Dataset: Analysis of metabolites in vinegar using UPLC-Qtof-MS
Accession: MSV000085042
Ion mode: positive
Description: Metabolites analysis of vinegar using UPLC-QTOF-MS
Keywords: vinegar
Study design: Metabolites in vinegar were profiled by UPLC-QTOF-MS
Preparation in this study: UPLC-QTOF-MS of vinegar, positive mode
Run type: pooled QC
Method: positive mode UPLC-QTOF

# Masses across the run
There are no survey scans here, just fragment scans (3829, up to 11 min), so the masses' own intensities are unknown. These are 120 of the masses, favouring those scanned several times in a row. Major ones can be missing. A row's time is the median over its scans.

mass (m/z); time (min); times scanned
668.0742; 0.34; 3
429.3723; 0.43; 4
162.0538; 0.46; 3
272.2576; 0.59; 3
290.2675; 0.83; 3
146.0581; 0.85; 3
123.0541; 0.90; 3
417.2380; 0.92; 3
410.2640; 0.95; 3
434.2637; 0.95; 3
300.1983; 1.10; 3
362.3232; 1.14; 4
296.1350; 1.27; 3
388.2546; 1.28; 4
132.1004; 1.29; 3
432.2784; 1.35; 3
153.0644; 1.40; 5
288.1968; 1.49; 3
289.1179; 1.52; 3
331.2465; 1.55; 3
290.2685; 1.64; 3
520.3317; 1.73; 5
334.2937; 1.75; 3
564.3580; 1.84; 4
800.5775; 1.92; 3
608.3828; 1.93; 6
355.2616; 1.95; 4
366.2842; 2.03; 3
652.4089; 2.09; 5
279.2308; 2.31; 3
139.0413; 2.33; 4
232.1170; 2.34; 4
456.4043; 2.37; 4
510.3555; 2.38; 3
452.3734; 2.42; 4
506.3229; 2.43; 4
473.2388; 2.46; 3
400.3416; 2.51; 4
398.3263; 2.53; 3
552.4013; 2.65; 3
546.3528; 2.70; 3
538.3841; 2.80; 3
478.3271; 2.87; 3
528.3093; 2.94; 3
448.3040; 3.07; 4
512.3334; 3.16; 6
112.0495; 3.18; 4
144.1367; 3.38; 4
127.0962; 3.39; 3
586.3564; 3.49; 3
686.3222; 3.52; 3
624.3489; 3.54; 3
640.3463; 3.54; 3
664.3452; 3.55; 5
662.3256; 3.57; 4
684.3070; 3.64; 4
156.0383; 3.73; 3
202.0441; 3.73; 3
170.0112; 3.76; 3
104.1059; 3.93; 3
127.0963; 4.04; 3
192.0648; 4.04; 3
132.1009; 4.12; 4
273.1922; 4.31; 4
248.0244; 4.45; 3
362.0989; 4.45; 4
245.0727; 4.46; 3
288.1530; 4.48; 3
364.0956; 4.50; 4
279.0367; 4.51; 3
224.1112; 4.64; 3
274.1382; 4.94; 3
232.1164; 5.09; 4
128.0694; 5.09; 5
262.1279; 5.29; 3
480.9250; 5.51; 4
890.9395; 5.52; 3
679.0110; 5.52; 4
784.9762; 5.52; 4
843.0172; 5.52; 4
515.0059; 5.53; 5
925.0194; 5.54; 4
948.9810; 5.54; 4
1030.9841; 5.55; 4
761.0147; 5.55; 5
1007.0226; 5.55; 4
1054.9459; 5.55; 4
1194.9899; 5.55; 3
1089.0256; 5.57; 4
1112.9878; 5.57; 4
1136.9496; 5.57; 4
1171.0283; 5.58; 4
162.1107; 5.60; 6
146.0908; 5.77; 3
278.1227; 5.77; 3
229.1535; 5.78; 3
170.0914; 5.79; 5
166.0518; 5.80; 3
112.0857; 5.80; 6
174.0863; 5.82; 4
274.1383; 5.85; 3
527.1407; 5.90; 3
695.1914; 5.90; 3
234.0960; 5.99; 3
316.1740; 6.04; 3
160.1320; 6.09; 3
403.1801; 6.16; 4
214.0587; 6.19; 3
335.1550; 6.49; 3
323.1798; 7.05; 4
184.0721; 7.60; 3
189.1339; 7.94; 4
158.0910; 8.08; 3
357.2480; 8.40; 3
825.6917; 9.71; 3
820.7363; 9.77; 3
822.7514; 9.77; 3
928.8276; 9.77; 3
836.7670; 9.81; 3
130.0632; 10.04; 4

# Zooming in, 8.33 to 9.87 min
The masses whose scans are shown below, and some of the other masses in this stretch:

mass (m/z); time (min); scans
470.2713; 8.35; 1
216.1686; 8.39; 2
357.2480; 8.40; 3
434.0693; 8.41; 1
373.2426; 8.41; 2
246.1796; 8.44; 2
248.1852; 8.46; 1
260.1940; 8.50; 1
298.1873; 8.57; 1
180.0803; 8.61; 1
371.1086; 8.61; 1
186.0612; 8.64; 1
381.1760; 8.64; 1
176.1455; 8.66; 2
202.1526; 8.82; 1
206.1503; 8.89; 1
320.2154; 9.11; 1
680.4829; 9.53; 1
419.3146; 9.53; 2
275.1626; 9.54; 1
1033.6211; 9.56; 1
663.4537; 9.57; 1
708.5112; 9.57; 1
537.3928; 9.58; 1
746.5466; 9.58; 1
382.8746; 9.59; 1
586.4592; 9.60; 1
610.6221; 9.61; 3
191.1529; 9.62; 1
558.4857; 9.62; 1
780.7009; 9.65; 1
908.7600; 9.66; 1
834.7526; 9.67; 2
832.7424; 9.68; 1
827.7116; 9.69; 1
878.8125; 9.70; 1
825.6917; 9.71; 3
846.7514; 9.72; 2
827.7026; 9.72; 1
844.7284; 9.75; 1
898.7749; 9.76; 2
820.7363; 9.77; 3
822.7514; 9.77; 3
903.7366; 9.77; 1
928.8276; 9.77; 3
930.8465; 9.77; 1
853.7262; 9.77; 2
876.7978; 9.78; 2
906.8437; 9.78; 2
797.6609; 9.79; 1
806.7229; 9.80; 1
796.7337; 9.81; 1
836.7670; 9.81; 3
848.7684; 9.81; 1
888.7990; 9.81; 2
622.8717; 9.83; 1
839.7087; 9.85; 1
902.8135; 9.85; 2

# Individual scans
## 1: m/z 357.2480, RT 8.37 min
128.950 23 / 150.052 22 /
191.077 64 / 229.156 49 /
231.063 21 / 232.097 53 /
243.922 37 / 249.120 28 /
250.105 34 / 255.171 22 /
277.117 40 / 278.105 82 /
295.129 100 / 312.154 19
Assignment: No formula scored well. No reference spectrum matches.

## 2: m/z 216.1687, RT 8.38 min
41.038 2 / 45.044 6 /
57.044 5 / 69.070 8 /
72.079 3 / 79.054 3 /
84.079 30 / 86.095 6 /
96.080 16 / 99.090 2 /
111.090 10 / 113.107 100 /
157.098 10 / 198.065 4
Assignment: Best ion formula, uncertain: C10H22N3O2+. Estimated probability 0.50.
Peak formulas, by exact mass: 157.098 C7H13N2O2+; 113.107 C6H13N2+; 111.090 C6H11N2+; 96.080 C6H10N+; 86.095 C5H12N+; 84.079 C5H10N+; 69.070 C5H9+; 57.044 C2H5N2+

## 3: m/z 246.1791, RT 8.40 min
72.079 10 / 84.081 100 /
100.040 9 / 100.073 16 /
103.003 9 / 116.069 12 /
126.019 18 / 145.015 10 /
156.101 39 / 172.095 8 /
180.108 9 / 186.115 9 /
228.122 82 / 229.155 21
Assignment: Ion C11H24N3O3+, likely [M+H]+ of C11H23N3O3; structure open. Estimated probability 0.77. Likely class: Carboxylic acids and derivatives.
Peak formulas, by exact mass: 229.155 C11H21N2O3+; 172.095 C8H14NO3+; 156.101 C8H14NO2+; 126.019 C5H4NO3+; 116.069 C5H10NO2+; 100.040 C4H6NO2+; 84.081 C5H10N+; 72.079 C4H10N+

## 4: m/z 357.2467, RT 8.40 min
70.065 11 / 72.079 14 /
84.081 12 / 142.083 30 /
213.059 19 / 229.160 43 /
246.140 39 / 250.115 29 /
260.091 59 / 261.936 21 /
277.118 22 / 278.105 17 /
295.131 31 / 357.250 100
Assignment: Low-mass fragments fit 84.081 C5H10N+, 72.079 C4H10N+, 70.065 C4H8N+. No formula scored well. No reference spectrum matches.

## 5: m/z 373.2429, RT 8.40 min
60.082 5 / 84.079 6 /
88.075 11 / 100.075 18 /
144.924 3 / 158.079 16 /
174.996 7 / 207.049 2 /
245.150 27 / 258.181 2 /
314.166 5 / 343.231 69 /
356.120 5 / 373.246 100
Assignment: The ion is C17H33N4O5+. This scan alone may not settle the call. Estimated probability 0.91.
Peak formulas, by exact mass: 373.246 C17H33N4O5+ (precursor); 343.231 C16H31N4O4+; 314.166 C14H24N3O5+; 100.075 C5H10NO+; 88.075 C4H10NO+; 84.079 C5H10N+; 60.082 C3H10N+

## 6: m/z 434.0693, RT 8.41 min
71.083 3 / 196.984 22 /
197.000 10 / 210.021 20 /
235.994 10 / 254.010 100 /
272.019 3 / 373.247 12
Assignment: Precursor loses C6H12O6 to 254.010. No formula scored well. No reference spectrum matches.

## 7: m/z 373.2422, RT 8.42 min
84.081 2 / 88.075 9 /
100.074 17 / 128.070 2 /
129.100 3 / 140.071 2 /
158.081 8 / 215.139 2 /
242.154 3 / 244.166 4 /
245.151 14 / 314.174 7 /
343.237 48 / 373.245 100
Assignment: The ion is C17H33N4O5+. Estimated probability 0.93.
Peak formulas, by exact mass: 373.245 C17H33N4O5+ (precursor); 343.237 C16H31N4O4+; 244.166 C11H22N3O3+; 242.154 C16H20NO+; 215.139 C10H19N2O3+; 158.081 C7H12NO3+; 140.071 C7H10NO2+; 129.100 C6H13N2O+; 128.070 C6H10NO2+; 100.074 C5H10NO+; 88.075 C4H10NO+; 84.081 C5H10N+

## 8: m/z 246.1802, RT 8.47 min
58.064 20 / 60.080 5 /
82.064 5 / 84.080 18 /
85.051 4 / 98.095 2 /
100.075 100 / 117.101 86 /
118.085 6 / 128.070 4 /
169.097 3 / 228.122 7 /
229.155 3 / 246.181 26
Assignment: The ion is C11H24N3O3+. Estimated probability 1.00.
Chance of each structure for C11H24N3O3 [M]+: C[N+](C)(C)CC(=O)NCCCCC(N)C(=O)O 22%; C[N+](C)(C)CC(=O)NC(CCCCN)C(=O)O (in silico) 12%; not listed 66%
Peak formulas, by exact mass: 246.181 C11H24N3O3+ (precursor); 128.070 C6H10NO2+; 118.085 C5H12NO2+; 117.101 C5H13N2O+; 100.075 C5H10NO+; 84.080 C5H10N+; 82.064 C5H8N+; 60.080 C3H10N+; 58.064 C3H8N+

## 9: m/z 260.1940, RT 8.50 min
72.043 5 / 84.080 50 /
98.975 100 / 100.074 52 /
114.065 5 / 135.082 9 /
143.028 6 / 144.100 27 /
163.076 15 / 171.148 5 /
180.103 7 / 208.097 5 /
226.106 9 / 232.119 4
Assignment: Low-mass fragments fit 84.080 C5H10N+, 72.043 C3H6NO+. No formula scored well. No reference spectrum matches.

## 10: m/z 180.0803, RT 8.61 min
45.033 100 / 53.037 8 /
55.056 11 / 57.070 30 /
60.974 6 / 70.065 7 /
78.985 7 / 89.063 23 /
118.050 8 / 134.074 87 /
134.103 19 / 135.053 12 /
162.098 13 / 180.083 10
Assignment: Low-mass fragments fit 70.065 C4H8N+, 57.070 C4H9+, 45.033 C2H5O+. Ranked ion formulas (unconfirmed): C5H14N3O2S+ 0.23. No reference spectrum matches.

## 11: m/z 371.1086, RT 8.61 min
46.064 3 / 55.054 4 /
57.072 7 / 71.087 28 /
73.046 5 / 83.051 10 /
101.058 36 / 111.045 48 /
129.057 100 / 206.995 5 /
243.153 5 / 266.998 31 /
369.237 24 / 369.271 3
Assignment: Low-mass fragments fit 111.045 C6H7O2+. Ranked ion formulas (unconfirmed): C15H19N2O9+ 0.08. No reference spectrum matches.

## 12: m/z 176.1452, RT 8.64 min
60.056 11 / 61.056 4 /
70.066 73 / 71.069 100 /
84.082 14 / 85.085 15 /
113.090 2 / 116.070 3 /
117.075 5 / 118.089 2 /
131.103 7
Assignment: Low-mass fragments fit 84.082 C5H10N+, 70.066 C4H8N+. No formula scored well. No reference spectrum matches.

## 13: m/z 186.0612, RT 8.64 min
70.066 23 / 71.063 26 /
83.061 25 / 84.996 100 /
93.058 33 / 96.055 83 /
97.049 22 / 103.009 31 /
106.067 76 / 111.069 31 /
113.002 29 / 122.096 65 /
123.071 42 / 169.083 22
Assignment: Low-mass fragments fit 70.066 C4H8N+. No formula scored well. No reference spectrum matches.

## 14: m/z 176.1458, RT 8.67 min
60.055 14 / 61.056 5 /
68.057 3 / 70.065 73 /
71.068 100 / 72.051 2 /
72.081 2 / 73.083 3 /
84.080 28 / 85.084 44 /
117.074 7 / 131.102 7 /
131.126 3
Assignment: Precursor loses C3H9NO2 to 85.084. No formula scored well. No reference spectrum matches.

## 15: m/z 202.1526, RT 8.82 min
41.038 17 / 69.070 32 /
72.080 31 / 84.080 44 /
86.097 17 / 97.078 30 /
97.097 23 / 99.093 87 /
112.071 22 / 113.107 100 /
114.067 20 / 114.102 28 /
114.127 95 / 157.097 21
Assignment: Precursor loses C2H7N to 157.097. Low-mass fragments fit 114.127 C7H16N+, 113.107 C6H13N2+, 84.080 C5H10N+, 72.080 C4H10N+, 41.038 C3H5+. Ranked ion formulas (unconfirmed): C9H20N3O2+ 0.37. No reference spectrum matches.

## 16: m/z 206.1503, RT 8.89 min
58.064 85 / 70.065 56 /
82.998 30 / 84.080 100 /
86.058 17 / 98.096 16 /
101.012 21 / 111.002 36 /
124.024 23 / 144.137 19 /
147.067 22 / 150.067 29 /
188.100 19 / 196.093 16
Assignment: Low-mass fragments fit 98.096 C6H12N+, 86.058 C4H8NO+, 84.080 C5H10N+, 70.065 C4H8N+, 58.064 C3H8N+. No formula scored well. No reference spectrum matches.

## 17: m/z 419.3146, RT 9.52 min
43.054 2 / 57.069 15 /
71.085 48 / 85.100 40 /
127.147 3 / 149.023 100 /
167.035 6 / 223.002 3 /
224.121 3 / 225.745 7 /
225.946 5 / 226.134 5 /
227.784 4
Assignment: Ion C26H43O4+, likely [M+H]+ of C26H42O4; structure open. Estimated probability 0.97.
Peak formulas, by exact mass: 167.035 C8H7O4+; 149.023 C8H5O3+; 85.100 C6H13+; 71.085 C5H11+; 57.069 C4H9+

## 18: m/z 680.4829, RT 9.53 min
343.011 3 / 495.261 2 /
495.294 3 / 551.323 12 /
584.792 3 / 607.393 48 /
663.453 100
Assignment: Precursor loses NH3 to 663.453. Ranked ion formulas (unconfirmed): C42H66NO6+ 0.23. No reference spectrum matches.

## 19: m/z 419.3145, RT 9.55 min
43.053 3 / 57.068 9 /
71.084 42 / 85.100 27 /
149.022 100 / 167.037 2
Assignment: Ion C26H43O4+, likely [M+H]+ of C26H42O4; structure open. Estimated probability 0.99.
Peak formulas, by exact mass: 149.022 C8H5O3+; 85.100 C6H13+; 71.084 C5H11+; 57.068 C4H9+

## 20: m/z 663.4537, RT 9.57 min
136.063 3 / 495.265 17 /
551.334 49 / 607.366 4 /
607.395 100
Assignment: Likely Tris(2,4-di-tert-butylphenyl)phosphate, CC(C)(C)c1ccc(OP(=O)(Oc2ccc(C(C)(C)C)cc2C(C)(C)C)Oc2ccc(C(C)(C)C)cc2C(C)(C)C)c(C(C)(C)C)c1 or a close isomer (C42H63O4P, [M+H]+). Estimated probability 0.77.
Chance of each structure for C42H63O4P [M+H]+: Tris(2,4-di-tert-butylphenyl)phosphate, CC(C)(C)c1ccc(OP(=O)(Oc2ccc(C(C)(C)C)cc2C(C)(C)C)Oc2ccc(C(C)(C)C)cc2C(C)(C)C)c(C(C)(C)C)c1 39%; not listed 61%
Peak formulas, by exact mass: 607.395 C38H56O4P+; 495.265 C30H40O4P+

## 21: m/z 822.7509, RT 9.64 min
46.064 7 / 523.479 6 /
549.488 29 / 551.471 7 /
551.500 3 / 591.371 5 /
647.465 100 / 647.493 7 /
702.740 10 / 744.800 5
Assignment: [M+NH4]+ of TG 48:1, C51H96O6 (rule-based lipid annotation). Only the total of carbons and double bonds is known.
Peak formulas, by exact mass: 702.740 C48H96NO+; 551.471 C34H63O5+; 549.488 C35H65O4+; 46.064 C2H8N+

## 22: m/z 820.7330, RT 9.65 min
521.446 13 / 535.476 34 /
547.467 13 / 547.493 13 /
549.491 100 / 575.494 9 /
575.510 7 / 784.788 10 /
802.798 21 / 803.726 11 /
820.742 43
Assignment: triacylglycerol; TG 48:2; C51H94O6; [M+NH4]+. Only the total of carbons and double bonds is known.
Peak formulas, by exact mass: 820.742 C51H98NO6+ (precursor); 549.491 C35H65O4+; 547.493 C32H67O6+; 547.467 C35H63O4+

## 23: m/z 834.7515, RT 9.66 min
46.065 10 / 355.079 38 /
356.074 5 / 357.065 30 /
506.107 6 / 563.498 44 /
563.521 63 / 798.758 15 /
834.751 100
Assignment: Best ion formula, uncertain: C52H100NO6+. Estimated probability 0.80.
Peak formulas, by exact mass: 834.751 C52H100NO6+ (precursor); 563.498 C36H67O4+

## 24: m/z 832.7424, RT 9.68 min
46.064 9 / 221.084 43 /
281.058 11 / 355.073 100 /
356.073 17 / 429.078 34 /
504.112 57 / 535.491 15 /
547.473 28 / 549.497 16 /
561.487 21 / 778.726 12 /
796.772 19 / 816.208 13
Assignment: Precursor loses HCl to 796.772. Low-mass fragments fit 46.064 C2H8N+. No formula scored well. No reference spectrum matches.

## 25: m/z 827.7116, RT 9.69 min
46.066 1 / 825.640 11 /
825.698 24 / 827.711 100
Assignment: Appears at about the same time as scan 21, and together they fit one molecule, C51H96O6, as [M+NH4]+ there and [M+Na]+ here. That would make the ion C51H96NaO6+.

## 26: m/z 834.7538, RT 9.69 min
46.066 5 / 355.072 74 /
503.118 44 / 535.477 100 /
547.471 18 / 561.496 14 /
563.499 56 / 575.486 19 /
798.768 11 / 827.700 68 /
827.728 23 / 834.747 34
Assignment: Lipid: TG 49:2 (C52H96O6, [M+NH4]+). Sum composition; the individual chains are not resolved.
Peak formulas, by exact mass: 834.747 C52H100NO6+ (precursor); 563.499 C36H67O4+; 547.471 C35H63O4+; 46.066 C2H8N+

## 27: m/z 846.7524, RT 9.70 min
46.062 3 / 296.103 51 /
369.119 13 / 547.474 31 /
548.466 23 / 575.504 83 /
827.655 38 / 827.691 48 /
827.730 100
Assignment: The ion is C53H100NO6+. Estimated probability 0.98. Likely class: Glycerolipids.
Peak formulas, by exact mass: 575.504 C37H67O4+; 548.466 C34H62NO4+; 547.474 C35H63O4+

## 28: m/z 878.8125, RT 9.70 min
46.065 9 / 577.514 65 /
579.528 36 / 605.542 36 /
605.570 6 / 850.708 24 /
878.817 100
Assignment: The ion is C55H108NO6+. Estimated probability 1.00.
Peak formulas, by exact mass: 878.817 C55H108NO6+ (precursor); 605.542 C39H73O4+; 579.528 C37H71O4+; 577.514 C37H69O4+

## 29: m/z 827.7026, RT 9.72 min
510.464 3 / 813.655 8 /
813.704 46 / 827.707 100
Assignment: Elutes with scan 21, and the two masses fit one molecule, C51H96O6, as [M+NH4]+ there and [M+Na]+ here. So this ion is probably C51H96NaO6+.

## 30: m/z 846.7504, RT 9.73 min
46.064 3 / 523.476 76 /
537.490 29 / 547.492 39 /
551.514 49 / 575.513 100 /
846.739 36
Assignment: Best ion formula, uncertain: C53H100NO6+. Estimated probability 0.79.
Peak formulas, by exact mass: 547.492 C32H67O6+; 537.490 C34H65O4+; 523.476 C33H63O4+

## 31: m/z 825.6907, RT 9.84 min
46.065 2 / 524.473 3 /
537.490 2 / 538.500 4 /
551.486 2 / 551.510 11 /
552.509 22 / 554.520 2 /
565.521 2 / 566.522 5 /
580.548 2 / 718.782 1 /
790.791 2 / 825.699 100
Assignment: Comes out with scan 22, and together they fit one molecule, C51H94O6, as [M+NH4]+ there and [M+Na]+ here. So this ion is probably C51H94NaO6+.
Peak formulas, by exact mass: 825.699 C51H94NaO6+ (precursor); 537.490 C34H65O4+

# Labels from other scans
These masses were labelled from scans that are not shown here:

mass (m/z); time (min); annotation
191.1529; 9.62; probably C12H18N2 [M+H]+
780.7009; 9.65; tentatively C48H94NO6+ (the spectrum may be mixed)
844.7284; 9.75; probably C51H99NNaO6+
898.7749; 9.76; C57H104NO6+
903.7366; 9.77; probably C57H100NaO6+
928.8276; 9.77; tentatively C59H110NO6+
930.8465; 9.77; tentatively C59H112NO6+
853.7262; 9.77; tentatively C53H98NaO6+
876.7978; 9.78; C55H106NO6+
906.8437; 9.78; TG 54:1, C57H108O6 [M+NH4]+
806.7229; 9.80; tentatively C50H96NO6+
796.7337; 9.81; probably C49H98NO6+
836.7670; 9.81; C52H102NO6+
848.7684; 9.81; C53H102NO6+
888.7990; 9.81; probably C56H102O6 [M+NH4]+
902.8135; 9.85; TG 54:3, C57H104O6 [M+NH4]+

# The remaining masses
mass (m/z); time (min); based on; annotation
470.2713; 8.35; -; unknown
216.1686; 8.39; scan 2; tentatively C10H22N3O2+
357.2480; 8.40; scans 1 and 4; unknown
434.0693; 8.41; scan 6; unknown
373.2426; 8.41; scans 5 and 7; probably C17H33N4O5+
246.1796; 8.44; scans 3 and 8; probably C11H23N3O3 [M+H]+
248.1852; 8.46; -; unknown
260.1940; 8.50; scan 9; unknown
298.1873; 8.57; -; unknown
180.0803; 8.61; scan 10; unknown
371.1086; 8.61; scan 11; unknown
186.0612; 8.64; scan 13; unknown
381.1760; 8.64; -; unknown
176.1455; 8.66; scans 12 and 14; unknown
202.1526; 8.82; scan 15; unknown
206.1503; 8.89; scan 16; unknown
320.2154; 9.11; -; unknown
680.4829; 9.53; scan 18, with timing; probably [M+NH4]+ of the molecule that gives 663.4537 (likely Tris(2,4-di-tert-butylphenyl)phosphate or an isomer), usually a lab contaminant
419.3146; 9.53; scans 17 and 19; probably C26H42O4 [M+H]+
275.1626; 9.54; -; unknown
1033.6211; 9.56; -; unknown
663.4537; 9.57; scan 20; likely Tris(2,4-di-tert-butylphenyl)phosphate or an isomer, C42H63O4P [M+H]+, usually a lab contaminant
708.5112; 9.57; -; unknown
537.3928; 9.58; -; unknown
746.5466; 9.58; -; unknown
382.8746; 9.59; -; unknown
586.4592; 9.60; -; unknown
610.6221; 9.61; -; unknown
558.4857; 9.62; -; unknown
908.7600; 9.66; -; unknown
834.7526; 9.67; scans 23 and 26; TG 49:2, C52H96O6 [M+NH4]+
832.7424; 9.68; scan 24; unknown
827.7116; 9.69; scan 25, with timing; probably [M+Na]+ of the molecule that gives 822.7514 (TG 48:1)
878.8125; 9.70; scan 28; C55H108NO6+
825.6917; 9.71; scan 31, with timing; probably [M+Na]+ of the molecule that gives 820.7363 (TG 48:2)
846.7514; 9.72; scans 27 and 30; C53H100NO6+
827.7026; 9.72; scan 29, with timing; probably [M+Na]+ of the molecule that gives 822.7514 (TG 48:1)
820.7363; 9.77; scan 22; TG 48:2, C51H94O6 [M+NH4]+
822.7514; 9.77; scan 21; TG 48:1, C51H96O6 [M+NH4]+
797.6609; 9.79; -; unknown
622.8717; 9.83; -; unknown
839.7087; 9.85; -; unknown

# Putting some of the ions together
- At 9.57 min, 2 masses probably come from one molecule, likely Tris(2,4-di-tert-butylphenyl)phosphate or an isomer (C42H63O4P), usually a lab contaminant: 663.4537 [M+H]+ and 680.4829 [M+NH4]+.
- At 9.77 min, 2 masses probably come from one molecule, TG 48:2 (C51H94O6): 820.7363 [M+NH4]+ and 825.6917 [M+Na]+.
- At 9.77 min, 3 masses probably come from one molecule, TG 48:1 (C51H96O6): 822.7514 [M+NH4]+, 827.7026 [M+Na]+ and 827.7116 [M+Na]+.